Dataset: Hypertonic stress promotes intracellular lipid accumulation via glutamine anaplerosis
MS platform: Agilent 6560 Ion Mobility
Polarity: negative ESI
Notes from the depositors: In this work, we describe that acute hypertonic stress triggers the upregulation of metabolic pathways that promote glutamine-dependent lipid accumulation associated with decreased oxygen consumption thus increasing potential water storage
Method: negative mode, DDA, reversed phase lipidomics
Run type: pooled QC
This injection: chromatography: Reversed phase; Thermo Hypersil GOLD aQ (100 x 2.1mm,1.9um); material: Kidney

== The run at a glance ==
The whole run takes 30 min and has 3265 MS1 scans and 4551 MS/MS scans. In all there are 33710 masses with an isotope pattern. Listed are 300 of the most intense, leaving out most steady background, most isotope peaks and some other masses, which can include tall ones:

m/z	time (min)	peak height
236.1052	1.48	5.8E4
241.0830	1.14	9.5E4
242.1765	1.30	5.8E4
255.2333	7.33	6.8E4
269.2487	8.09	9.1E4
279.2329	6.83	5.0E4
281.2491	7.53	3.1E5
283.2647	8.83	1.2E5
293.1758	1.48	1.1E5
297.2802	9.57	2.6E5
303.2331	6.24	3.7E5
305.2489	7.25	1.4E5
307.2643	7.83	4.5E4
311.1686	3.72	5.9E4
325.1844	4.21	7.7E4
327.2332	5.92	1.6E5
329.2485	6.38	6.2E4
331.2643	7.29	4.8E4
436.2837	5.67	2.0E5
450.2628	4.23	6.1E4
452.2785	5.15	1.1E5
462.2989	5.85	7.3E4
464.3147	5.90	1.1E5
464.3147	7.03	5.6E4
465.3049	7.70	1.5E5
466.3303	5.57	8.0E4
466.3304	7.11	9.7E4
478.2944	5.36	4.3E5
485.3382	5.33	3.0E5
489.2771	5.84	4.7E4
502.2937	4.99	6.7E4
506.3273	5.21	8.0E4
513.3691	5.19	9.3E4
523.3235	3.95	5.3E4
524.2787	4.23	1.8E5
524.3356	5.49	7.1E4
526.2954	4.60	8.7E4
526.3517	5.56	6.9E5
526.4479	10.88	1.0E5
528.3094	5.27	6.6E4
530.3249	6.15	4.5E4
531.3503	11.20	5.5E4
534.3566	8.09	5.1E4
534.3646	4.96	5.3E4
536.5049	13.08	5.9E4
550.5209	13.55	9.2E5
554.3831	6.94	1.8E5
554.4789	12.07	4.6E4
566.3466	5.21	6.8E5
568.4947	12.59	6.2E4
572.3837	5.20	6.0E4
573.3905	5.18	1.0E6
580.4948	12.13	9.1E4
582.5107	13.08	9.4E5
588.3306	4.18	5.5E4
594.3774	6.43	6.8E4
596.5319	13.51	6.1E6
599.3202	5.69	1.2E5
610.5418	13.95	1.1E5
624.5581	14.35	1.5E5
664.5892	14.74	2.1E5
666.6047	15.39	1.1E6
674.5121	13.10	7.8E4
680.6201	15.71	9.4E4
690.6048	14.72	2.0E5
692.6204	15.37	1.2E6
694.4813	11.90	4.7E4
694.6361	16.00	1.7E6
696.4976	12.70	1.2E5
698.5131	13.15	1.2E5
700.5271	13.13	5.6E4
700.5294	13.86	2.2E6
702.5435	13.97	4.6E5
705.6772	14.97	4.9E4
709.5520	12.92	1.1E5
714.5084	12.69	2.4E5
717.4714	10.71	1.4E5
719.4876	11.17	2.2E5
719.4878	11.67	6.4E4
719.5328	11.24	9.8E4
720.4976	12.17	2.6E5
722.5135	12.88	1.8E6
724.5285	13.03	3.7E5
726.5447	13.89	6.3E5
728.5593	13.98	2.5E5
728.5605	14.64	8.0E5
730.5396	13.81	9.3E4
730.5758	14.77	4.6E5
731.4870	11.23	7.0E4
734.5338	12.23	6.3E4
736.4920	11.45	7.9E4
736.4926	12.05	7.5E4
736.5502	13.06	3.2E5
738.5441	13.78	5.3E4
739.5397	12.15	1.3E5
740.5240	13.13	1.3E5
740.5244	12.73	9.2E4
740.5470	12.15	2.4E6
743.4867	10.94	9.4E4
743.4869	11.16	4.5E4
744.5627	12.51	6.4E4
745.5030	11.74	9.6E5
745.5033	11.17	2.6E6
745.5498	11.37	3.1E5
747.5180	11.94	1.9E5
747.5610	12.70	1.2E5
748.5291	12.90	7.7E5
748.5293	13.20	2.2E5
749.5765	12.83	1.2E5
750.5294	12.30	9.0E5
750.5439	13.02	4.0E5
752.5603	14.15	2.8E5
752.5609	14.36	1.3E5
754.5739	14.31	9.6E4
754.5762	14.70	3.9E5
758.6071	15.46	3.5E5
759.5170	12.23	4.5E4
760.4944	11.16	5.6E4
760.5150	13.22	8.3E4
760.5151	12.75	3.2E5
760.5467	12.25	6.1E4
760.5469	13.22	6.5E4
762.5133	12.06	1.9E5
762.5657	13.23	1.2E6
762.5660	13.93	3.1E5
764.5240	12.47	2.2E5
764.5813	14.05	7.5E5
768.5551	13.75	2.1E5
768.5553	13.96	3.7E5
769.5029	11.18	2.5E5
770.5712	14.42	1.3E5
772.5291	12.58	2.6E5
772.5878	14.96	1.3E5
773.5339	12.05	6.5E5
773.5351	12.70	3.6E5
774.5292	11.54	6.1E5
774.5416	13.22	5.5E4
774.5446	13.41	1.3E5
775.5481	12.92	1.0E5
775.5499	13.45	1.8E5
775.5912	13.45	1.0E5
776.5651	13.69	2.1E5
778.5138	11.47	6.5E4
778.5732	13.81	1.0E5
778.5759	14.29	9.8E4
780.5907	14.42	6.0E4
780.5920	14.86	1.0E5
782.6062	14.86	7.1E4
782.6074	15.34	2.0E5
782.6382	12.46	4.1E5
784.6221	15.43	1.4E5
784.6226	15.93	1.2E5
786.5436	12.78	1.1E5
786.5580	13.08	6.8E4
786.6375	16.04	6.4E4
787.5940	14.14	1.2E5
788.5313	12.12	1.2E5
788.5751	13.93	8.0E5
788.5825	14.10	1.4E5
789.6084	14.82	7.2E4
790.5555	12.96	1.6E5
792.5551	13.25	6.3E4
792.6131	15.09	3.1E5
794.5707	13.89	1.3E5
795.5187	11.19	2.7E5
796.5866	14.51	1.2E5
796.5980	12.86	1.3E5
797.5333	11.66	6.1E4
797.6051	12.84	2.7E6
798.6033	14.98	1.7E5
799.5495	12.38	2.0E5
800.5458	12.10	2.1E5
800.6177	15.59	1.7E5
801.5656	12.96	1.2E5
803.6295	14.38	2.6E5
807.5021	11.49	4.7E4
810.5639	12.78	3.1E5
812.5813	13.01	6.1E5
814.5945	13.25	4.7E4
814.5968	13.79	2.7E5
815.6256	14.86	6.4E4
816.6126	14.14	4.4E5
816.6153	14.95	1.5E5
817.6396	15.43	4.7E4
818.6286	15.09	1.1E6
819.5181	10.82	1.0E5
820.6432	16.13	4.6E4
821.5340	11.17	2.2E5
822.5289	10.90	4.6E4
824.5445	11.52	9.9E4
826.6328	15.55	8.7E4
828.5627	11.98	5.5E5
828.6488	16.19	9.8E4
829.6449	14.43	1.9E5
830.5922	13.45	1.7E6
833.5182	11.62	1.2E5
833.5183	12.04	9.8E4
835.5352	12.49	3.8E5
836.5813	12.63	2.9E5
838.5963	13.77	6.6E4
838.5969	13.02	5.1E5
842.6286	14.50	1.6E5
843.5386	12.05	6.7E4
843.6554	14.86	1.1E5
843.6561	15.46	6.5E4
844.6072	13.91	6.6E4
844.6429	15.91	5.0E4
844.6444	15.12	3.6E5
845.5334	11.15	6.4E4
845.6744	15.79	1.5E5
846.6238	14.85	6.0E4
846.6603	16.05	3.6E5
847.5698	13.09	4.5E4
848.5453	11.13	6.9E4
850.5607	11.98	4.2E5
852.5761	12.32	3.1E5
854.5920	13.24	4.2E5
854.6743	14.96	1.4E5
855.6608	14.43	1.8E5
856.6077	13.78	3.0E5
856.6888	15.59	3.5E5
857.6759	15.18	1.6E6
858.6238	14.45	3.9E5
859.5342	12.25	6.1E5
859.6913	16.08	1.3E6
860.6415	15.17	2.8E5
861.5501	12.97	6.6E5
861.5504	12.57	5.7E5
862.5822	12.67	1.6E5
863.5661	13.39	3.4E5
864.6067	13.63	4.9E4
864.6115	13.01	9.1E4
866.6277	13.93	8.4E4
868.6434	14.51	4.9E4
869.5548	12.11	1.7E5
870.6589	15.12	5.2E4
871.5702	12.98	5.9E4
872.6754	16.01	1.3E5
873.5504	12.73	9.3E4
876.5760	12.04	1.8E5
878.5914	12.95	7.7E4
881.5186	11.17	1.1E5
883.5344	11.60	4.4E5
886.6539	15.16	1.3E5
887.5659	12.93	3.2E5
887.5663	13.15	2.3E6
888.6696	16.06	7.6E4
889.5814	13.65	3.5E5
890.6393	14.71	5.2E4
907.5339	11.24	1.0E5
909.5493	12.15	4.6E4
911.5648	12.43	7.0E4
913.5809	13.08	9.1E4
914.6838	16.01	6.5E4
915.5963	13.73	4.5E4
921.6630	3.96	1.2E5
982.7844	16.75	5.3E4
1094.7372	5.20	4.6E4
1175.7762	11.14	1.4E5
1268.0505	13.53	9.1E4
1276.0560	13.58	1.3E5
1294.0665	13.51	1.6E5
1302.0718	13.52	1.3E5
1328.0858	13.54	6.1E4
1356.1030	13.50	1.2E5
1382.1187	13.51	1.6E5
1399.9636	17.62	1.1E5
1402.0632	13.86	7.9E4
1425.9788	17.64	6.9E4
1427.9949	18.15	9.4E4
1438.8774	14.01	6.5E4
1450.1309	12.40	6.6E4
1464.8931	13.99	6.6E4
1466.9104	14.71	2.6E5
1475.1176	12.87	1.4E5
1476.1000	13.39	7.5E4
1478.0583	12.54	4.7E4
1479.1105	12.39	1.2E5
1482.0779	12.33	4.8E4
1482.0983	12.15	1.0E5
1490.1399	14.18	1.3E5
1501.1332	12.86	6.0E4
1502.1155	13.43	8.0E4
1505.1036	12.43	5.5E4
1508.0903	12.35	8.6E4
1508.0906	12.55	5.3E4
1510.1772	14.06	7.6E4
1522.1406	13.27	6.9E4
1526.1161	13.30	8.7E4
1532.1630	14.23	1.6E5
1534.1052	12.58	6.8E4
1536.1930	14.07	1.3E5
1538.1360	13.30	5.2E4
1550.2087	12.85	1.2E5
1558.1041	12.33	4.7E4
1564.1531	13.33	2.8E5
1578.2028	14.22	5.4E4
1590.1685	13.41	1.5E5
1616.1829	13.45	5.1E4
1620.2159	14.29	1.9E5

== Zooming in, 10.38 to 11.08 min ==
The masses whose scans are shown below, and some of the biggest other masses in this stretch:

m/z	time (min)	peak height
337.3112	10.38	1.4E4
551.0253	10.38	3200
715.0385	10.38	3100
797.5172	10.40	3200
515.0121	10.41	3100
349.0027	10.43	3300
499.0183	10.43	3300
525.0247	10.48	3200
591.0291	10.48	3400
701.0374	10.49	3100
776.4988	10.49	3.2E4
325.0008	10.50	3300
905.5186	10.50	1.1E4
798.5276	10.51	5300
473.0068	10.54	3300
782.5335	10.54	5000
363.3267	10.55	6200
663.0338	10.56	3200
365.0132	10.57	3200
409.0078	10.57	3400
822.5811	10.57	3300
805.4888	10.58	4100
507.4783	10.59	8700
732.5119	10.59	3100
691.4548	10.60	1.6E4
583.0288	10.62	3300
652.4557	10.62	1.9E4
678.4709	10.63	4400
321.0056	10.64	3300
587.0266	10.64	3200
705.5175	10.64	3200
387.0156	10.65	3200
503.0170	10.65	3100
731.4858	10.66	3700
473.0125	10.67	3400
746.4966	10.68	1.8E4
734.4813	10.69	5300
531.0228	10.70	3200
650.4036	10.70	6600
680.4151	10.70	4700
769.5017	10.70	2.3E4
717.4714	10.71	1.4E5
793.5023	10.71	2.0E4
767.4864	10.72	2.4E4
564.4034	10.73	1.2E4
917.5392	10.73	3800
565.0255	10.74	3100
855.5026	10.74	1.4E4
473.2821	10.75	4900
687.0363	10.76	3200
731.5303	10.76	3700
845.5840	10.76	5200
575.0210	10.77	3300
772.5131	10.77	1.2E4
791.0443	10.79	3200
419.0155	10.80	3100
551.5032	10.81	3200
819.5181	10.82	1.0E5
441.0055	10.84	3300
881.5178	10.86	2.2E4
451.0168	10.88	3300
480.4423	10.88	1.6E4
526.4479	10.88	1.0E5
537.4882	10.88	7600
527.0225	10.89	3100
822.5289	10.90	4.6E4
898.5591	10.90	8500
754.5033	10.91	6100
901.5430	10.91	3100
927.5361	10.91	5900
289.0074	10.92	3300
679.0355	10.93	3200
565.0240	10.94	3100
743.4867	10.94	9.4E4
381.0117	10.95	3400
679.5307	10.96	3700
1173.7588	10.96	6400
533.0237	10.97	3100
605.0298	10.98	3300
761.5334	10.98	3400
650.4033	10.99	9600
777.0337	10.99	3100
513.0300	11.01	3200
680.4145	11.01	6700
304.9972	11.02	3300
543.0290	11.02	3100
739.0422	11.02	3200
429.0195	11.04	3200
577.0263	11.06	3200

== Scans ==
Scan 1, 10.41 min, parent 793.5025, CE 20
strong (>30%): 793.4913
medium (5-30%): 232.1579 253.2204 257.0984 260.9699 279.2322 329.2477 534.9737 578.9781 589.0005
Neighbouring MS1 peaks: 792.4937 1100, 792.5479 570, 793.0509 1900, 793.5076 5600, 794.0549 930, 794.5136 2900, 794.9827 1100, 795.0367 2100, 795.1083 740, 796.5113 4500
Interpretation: Tentative composition C44H74O10P-.

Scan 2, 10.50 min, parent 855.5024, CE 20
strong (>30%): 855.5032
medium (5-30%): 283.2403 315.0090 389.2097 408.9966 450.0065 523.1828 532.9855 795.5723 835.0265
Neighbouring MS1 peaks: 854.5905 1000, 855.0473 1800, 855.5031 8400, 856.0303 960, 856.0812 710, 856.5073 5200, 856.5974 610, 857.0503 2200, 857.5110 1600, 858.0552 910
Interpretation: phosphatidylinositol; PI 36:5; C45H77O13P; [M-H]-. Sum composition; the individual chains are not resolved.

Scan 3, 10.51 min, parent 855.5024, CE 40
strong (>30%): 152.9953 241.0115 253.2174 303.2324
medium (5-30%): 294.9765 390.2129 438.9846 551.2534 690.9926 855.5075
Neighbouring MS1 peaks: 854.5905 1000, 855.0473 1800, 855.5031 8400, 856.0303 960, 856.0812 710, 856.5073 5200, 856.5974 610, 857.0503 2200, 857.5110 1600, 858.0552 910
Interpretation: [M-H]- of PI 16:1_20:4, C45H77O13P (rule-based lipid annotation).
Fragment ions: m/z 855.5075 C45H76O13P- (precursor); m/z 303.2324 C20H31O2-; m/z 253.2174 C16H29O2-; m/z 241.0115 C6H10O8P-; m/z 152.9953 C3H6O5P-

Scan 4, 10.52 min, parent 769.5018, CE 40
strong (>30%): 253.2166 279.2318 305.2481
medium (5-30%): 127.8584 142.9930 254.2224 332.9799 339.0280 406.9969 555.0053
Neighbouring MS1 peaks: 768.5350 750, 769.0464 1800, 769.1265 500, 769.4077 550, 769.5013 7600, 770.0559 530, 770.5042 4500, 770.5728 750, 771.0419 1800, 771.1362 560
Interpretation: Tentative composition C42H74O10P-.
Fragment ions: m/z 305.2481 C20H33O2-; m/z 279.2318 C18H31O2-; m/z 253.2166 C16H29O2-

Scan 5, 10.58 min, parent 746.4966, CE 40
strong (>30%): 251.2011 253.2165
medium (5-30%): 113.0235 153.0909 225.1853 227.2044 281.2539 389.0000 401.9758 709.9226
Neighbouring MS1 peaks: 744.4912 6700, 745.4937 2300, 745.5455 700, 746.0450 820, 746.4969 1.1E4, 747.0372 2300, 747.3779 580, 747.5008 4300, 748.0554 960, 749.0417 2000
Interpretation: A weak lead: PC 30:2, C38H72NO8P, [M+HCOO]-.
Fragment ions: m/z 253.2165 C16H29O2-; m/z 251.2011 C16H27O2-; m/z 225.1853 C14H25O2-; m/z 153.0909 C9H13O2-; m/z 113.0235 C5H5O3-

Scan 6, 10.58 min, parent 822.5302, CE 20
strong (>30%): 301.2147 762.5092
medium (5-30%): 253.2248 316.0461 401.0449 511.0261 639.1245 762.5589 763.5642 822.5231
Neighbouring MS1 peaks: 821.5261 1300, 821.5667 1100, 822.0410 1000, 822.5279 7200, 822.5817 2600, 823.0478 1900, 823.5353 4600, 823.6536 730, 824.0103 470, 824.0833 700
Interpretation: Tentative composition C45H77NO10P-.

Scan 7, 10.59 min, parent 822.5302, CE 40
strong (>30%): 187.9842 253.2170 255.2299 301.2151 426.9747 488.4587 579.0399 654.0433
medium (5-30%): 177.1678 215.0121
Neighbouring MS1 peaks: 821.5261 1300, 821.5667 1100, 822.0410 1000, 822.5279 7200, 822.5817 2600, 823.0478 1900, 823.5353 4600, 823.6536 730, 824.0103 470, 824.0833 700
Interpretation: Likely the lipid PC 36:6 (C44H76NO8P, [M+HCOO]-).

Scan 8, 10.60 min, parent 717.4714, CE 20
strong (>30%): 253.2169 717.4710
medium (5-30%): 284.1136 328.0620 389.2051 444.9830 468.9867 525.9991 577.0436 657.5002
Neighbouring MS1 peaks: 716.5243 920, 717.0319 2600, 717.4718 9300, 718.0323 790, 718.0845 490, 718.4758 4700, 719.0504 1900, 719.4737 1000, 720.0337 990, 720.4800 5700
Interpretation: Likely formula C38H71O10P ([M-H]-, ion C38H70O10P-).
Fragment ions: m/z 717.4710 C38H70O10P- (precursor); m/z 253.2169 C16H29O2-

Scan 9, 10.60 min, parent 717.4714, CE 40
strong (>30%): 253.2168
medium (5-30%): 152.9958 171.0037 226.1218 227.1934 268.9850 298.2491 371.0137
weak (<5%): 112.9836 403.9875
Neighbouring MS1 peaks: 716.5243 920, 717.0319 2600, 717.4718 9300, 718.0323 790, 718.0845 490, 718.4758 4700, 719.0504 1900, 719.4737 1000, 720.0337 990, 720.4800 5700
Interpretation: PG 16:1_16:1, C38H71O10P, [M-H]-; phosphatidylglycerol (or its isomer BMP) by its class-specific fragments. Chain lengths come from the fragments; sn-positions and double-bond positions are open.
Fragment ions: m/z 268.9850 C10H6O7P-; m/z 253.2168 C16H29O2-; m/z 152.9958 C3H6O5P-

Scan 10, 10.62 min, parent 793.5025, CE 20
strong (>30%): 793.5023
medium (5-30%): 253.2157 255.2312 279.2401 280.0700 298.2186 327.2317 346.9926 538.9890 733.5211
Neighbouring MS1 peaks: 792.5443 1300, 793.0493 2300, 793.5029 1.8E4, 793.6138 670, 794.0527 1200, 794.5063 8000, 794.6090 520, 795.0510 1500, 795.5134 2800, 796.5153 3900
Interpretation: Tentative composition C44H74O10P-.

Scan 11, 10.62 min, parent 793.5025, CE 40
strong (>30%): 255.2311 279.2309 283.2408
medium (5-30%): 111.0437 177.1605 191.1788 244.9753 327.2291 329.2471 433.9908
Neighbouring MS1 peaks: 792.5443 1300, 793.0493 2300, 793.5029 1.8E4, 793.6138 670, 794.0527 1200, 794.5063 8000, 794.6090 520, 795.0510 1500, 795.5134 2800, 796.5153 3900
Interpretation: [M-H]- of PG 38:6, C44H75O10P (rule-based lipid annotation). Only the total of carbons and double bonds is known.
Fragment ions: m/z 329.2471 C22H33O2-; m/z 327.2291 C15H36O5P-

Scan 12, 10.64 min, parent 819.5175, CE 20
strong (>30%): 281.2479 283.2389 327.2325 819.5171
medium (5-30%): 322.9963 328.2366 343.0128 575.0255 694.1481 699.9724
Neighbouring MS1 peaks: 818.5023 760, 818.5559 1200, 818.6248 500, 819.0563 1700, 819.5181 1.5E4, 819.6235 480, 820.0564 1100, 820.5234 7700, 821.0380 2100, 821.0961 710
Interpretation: Ion formula C46H76O10P-; adduct and structure open.

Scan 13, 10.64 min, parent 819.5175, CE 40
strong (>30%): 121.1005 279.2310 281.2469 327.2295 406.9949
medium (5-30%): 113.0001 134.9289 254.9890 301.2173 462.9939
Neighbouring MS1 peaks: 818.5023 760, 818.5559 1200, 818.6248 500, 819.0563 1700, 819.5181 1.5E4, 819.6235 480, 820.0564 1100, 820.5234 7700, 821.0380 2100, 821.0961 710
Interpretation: Tentative composition C46H76O10P-.

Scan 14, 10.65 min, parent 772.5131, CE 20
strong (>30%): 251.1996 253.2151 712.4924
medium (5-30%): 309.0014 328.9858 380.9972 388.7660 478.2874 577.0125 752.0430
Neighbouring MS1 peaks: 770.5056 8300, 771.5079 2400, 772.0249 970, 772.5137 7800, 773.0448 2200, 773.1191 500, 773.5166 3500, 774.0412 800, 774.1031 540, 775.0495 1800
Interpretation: PC 16:1_16:2, C40H74NO8P, [M+HCOO]-; phosphatidylcholine by its class-specific fragments. Double-bond positions are not determined.
Fragment ions: m/z 712.4924 C39H71NO8P- (loss of C2H4O2); m/z 309.0014 C9H10O10P-

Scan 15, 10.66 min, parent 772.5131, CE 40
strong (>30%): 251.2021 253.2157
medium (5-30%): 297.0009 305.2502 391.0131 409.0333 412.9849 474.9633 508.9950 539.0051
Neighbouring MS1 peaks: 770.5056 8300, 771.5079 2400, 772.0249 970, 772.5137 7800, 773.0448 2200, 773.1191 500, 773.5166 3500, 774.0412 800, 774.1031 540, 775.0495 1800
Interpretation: Ion formula C41H75NO10P-; adduct and structure open.
Fragment ions: m/z 297.0009 C8H10O10P-; m/z 253.2157 C16H29O2-

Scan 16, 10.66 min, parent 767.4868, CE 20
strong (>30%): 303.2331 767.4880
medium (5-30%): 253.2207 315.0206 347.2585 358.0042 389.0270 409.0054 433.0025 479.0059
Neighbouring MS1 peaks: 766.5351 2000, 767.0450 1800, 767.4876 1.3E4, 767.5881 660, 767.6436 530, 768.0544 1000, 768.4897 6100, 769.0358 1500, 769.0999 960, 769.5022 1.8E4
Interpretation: Likely formula C42H73O10P ([M-H]-, ion C42H72O10P-).

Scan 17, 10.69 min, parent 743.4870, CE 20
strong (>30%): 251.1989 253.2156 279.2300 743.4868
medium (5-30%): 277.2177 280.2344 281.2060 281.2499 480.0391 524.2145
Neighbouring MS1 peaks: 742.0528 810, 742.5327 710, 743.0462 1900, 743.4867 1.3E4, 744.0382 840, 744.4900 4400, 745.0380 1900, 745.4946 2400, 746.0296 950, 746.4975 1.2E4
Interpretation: Tentative composition C40H72O10P-. The call may need more than this one scan.

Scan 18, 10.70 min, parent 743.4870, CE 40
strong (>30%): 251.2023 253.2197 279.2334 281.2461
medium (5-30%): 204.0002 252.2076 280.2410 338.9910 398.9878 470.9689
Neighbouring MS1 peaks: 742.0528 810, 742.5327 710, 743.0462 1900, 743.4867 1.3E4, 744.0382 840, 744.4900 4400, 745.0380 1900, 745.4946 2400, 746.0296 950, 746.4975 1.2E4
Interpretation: Ion formula C40H72O10P-; adduct and structure open. This scan alone may not settle the call.

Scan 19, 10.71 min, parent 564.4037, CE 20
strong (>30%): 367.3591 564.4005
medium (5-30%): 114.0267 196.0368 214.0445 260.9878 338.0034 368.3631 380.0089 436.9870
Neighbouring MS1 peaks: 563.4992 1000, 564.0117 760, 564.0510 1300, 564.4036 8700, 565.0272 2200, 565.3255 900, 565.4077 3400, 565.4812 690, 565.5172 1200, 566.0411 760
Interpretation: lysophosphatidylethanolamine; LPE 24:0; C29H60NO7P; [M-H]-. Branching and the place of the chain on the backbone are not determined.
Fragment ions: m/z 564.4005 C29H59NO7P- (precursor); m/z 196.0368 C5H11NO5P-

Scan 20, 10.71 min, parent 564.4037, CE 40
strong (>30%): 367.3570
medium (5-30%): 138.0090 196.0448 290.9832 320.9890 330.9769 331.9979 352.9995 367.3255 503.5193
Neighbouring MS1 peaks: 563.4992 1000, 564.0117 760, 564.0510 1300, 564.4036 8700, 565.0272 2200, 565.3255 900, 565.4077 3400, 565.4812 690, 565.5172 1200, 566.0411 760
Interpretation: A weak lead: LPE 24:0, C29H60NO7P, [M-H]-.
Fragment ions: m/z 367.3570 C24H47O2-

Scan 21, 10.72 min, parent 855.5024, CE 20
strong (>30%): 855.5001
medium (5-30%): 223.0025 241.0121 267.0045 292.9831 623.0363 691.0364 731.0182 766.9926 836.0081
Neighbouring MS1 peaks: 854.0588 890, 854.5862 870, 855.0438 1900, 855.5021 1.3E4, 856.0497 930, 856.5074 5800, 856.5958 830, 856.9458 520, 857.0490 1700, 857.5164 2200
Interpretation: Tentative composition C45H76O13P-.

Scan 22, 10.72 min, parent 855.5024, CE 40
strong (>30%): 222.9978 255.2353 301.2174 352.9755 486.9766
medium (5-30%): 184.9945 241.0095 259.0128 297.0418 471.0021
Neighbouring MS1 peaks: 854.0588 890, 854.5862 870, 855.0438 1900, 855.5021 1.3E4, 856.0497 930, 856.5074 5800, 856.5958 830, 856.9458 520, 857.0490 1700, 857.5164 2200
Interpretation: Tentative composition C45H76O13P-. This scan alone may not settle the call.

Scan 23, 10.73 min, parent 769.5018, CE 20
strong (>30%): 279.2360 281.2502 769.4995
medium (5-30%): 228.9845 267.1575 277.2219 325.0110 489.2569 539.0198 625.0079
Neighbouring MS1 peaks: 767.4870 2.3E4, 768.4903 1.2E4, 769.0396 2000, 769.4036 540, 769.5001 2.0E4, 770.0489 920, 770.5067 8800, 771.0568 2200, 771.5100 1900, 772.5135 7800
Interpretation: Ion formula C42H74O10P-; adduct and structure open. This scan alone may not settle the call.

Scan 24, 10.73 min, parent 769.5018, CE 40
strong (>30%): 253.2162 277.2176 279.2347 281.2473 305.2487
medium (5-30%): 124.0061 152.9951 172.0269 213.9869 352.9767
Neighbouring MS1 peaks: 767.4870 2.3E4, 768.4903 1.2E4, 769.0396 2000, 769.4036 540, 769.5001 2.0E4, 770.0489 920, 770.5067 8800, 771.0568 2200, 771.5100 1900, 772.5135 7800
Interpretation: Level 3: PG 36:4 | C42H75O10P | [M-H]-. Only the total of carbons and double bonds is known.
Fragment ions: m/z 305.2487 C20H33O2-; m/z 281.2473 C18H33O2-; m/z 253.2162 C16H29O2-; m/z 152.9951 C3H6O5P-

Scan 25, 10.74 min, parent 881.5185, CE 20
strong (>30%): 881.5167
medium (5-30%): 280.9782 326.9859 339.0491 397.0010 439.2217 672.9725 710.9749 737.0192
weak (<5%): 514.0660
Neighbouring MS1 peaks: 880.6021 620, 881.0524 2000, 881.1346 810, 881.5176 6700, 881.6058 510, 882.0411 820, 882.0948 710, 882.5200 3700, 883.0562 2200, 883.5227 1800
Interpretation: Tentative composition C47H78O13P-.

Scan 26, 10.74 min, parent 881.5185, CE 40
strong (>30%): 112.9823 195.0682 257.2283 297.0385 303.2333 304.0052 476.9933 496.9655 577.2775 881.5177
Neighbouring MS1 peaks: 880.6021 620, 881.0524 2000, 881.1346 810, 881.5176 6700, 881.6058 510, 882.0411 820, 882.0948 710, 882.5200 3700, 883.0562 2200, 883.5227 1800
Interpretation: Likely formula C47H79O13P ([M-H]-, ion C47H78O13P-).

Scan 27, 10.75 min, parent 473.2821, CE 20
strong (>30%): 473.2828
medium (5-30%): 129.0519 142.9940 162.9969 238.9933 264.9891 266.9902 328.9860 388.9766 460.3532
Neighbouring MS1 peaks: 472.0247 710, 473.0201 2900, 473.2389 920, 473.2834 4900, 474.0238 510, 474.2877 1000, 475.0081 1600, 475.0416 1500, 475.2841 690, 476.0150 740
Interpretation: Tentative composition C28H42O4P-. The call may need more than this one scan. The spectrum may be mixed.

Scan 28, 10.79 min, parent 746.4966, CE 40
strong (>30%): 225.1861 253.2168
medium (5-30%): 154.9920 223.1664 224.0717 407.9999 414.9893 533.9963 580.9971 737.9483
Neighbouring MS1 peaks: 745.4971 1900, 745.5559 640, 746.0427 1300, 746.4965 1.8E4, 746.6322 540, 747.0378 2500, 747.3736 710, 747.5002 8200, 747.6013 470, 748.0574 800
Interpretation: Tentative composition C39H73NO10P-.
Fragment ions: m/z 253.2168 C16H29O2-; m/z 225.1861 C14H25O2-; m/z 224.0717 C14H10NO2-

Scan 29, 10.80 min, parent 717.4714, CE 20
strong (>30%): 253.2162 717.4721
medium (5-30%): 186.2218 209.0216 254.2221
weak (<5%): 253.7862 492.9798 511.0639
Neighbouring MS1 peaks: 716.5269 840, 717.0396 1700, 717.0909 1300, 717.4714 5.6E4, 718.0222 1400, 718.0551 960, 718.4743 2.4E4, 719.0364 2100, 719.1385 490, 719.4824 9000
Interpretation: Tentative composition C38H70O10P-.
Fragment ions: m/z 717.4721 C38H70O10P- (precursor); m/z 253.2162 C16H29O2-; m/z 209.0216 C6H10O6P-

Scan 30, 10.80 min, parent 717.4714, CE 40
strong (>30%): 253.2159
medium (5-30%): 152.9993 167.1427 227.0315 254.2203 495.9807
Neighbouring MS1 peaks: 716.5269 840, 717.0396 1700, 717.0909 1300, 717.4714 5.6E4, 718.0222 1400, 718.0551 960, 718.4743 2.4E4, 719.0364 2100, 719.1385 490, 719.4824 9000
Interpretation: Tentative composition C38H70O10P-.
Fragment ions: m/z 253.2159 C16H29O2-; m/z 227.0315 C6H12O7P-; m/z 167.1427 C11H19O-

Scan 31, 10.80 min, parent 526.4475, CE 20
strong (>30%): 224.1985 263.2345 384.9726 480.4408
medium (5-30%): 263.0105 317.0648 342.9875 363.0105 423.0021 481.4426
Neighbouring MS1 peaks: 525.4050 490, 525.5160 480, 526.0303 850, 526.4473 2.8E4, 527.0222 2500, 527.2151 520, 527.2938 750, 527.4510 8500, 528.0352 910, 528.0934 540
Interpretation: Ion formula C31H60NO5-; adduct and structure open. Much of the strong signal is not assigned to this ion.

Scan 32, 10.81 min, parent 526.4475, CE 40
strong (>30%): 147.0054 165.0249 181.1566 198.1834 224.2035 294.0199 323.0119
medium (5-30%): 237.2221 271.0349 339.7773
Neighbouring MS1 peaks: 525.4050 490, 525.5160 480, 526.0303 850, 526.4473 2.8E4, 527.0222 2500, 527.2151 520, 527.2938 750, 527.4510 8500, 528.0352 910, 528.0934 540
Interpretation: Tentative composition C31H60NO5-. Much of the strong signal is not assigned to this ion.

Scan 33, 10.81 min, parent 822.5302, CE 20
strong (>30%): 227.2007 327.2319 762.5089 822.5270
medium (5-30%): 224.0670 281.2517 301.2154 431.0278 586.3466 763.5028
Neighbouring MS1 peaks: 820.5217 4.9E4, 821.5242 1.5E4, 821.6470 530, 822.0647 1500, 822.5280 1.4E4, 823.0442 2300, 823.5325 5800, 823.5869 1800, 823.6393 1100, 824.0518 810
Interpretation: PC 14:0_22:6, C44H76NO8P, [M+HCOO]-; phosphatidylcholine by its class-specific fragments.
Fragment ions: m/z 822.5270 C45H77NO10P- (precursor); m/z 327.2319 C22H31O2-; m/z 301.2154 C20H29O2-; m/z 227.2007 C14H27O2-

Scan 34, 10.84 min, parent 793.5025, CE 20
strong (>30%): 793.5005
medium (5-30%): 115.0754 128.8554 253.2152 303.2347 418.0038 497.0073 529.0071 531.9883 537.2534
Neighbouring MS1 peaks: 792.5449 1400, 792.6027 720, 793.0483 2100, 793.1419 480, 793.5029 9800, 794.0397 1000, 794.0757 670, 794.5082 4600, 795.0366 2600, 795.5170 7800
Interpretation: Level 3: PG 38:6 | C44H75O10P | [M-H]-. Sum composition; the individual chains are not resolved.
Fragment ions: m/z 793.5005 C44H74O10P- (precursor); m/z 115.0754 C6H11O2-

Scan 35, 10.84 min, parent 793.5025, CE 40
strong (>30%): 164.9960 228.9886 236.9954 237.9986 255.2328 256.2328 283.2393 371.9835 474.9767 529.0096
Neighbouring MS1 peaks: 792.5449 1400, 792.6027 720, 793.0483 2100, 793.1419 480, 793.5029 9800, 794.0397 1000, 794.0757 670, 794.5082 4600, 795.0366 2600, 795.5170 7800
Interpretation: Tentative composition C44H74O10P-.

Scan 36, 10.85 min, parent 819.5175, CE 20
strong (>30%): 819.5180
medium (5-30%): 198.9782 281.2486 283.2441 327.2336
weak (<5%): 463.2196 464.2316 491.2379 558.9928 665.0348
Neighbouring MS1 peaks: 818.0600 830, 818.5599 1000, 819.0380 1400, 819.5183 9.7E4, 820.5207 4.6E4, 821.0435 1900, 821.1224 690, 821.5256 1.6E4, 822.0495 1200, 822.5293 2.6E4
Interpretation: [M-H]- of PG 18:1_22:6, C46H77O10P (rule-based lipid annotation). Chain lengths come from the fragments; sn-positions and double-bond positions are open.
Fragment ions: m/z 819.5180 C46H76O10P- (precursor); m/z 464.2316 C25H37O6P-•; m/z 281.2486 C18H33O2-

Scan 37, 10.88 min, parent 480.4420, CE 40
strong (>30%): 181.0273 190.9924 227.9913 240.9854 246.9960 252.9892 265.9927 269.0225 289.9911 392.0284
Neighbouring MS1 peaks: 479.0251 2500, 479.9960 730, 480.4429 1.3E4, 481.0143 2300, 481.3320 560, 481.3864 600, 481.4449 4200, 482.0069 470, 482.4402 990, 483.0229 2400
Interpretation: Elutes with scan 31, whose fragments include this mass, so it may be a piece formed before the scan. Going by this scan only: Tentative composition C30H58NO3-. Much of the strong signal is not assigned to this ion.

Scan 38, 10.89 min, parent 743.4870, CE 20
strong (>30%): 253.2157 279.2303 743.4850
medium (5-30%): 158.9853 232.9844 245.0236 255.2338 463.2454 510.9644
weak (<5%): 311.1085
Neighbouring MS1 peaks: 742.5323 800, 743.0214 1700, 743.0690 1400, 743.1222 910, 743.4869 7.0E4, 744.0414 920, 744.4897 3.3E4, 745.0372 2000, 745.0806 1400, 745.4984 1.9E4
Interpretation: Tentative composition C40H72O10P-.
Fragment ions: m/z 743.4850 C40H72O10P- (precursor); m/z 463.2454 C22H40O8P-; m/z 253.2157 C16H29O2-; m/z 232.9844 C7H6O7P-; m/z 158.9853 C5H4O4P-

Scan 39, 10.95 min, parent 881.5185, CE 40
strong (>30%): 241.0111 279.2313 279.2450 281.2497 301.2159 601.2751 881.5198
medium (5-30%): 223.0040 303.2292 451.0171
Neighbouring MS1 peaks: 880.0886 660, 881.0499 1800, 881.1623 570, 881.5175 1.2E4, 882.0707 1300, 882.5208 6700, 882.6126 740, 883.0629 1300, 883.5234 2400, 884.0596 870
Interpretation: Tentative composition C47H78O13P-.

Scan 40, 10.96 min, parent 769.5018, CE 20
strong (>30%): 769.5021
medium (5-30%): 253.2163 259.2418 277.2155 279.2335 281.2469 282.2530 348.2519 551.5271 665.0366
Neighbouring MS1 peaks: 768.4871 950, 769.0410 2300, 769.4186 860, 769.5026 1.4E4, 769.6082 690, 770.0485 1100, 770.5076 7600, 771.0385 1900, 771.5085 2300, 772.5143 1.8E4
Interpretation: Tentative composition C42H74O10P-.

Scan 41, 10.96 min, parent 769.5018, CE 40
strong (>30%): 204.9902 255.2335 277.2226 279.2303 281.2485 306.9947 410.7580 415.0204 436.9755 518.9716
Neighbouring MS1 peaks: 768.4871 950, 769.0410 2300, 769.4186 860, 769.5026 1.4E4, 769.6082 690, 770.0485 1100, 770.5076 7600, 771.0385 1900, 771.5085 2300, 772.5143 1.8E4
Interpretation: Tentative composition C42H74O10P-.

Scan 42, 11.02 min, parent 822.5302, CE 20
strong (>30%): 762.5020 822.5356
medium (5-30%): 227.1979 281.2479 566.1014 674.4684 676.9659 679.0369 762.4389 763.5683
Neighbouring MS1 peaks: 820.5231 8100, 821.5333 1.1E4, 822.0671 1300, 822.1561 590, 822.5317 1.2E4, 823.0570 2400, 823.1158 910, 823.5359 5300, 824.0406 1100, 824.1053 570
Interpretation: Tentative composition C45H77NO10P-.

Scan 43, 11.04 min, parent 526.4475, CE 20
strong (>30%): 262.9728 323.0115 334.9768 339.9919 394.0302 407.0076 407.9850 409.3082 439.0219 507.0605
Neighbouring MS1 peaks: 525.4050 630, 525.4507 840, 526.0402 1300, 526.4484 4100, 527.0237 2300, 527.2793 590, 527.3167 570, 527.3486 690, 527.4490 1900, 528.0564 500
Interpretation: Tentative composition C31H60NO5-. This scan alone may not settle the call. Much of the strong signal is not assigned to this ion.

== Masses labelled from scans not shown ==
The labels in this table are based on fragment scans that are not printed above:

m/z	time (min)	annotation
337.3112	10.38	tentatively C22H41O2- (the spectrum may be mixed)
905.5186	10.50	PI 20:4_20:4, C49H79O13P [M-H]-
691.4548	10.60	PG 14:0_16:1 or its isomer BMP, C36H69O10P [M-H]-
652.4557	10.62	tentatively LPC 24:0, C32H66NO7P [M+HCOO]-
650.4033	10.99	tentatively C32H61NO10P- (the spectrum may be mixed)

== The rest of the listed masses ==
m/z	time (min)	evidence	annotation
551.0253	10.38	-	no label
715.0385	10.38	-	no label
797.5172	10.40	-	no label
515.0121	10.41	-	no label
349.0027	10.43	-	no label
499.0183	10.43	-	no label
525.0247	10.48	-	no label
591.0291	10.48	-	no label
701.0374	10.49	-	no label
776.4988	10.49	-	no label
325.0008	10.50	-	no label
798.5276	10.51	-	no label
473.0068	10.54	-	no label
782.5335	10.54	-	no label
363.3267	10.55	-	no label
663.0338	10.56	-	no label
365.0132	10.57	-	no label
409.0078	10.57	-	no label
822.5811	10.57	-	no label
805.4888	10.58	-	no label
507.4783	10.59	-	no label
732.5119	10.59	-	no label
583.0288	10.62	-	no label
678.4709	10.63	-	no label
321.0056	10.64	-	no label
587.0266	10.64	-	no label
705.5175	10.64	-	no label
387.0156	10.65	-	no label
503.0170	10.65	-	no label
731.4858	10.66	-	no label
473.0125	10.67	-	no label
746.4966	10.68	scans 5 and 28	tentatively PC 30:2, C38H72NO8P [M+HCOO]-
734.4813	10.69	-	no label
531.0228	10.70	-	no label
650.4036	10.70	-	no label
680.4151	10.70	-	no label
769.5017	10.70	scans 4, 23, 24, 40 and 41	PG 36:4 or its isomer BMP, C42H75O10P [M-H]-
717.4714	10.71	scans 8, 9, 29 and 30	PG 16:1_16:1 or its isomer BMP, C38H71O10P [M-H]-
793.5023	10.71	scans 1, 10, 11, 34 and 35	PG 38:6 or its isomer BMP, C44H75O10P [M-H]-
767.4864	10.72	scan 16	probably C42H73O10P [M-H]-
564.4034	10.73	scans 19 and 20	LPE 24:0, C29H60NO7P [M-H]-
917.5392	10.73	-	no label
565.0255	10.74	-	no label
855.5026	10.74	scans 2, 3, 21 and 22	PI 36:5, C45H77O13P [M-H]-
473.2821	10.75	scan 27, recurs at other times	tentatively C28H42O4P- (the spectrum may be mixed) (perhaps background, or a peak's tail)
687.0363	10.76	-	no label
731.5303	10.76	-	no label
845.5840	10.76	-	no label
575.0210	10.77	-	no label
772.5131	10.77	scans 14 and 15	PC 16:1_16:2, C40H74NO8P [M+HCOO]-
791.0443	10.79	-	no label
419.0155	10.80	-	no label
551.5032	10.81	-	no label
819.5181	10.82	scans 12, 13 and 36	PG 18:1_22:6 or its isomer BMP, C46H77O10P [M-H]-
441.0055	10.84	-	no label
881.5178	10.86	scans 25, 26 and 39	probably C47H79O13P [M-H]-
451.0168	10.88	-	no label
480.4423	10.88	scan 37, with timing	C30H58NO3-, probably an in-source fragment of the molecule that gives 526.4479 (C31H60NO5-)
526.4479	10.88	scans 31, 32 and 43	probably C31H60NO5- (the spectrum may be mixed)
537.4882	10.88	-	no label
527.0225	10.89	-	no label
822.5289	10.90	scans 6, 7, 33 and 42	likely PC 36:6, C44H76NO8P [M+HCOO]-
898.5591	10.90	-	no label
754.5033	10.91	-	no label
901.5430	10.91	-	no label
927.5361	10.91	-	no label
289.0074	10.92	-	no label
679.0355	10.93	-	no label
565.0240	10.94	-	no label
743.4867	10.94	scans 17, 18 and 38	tentatively C40H72O10P-
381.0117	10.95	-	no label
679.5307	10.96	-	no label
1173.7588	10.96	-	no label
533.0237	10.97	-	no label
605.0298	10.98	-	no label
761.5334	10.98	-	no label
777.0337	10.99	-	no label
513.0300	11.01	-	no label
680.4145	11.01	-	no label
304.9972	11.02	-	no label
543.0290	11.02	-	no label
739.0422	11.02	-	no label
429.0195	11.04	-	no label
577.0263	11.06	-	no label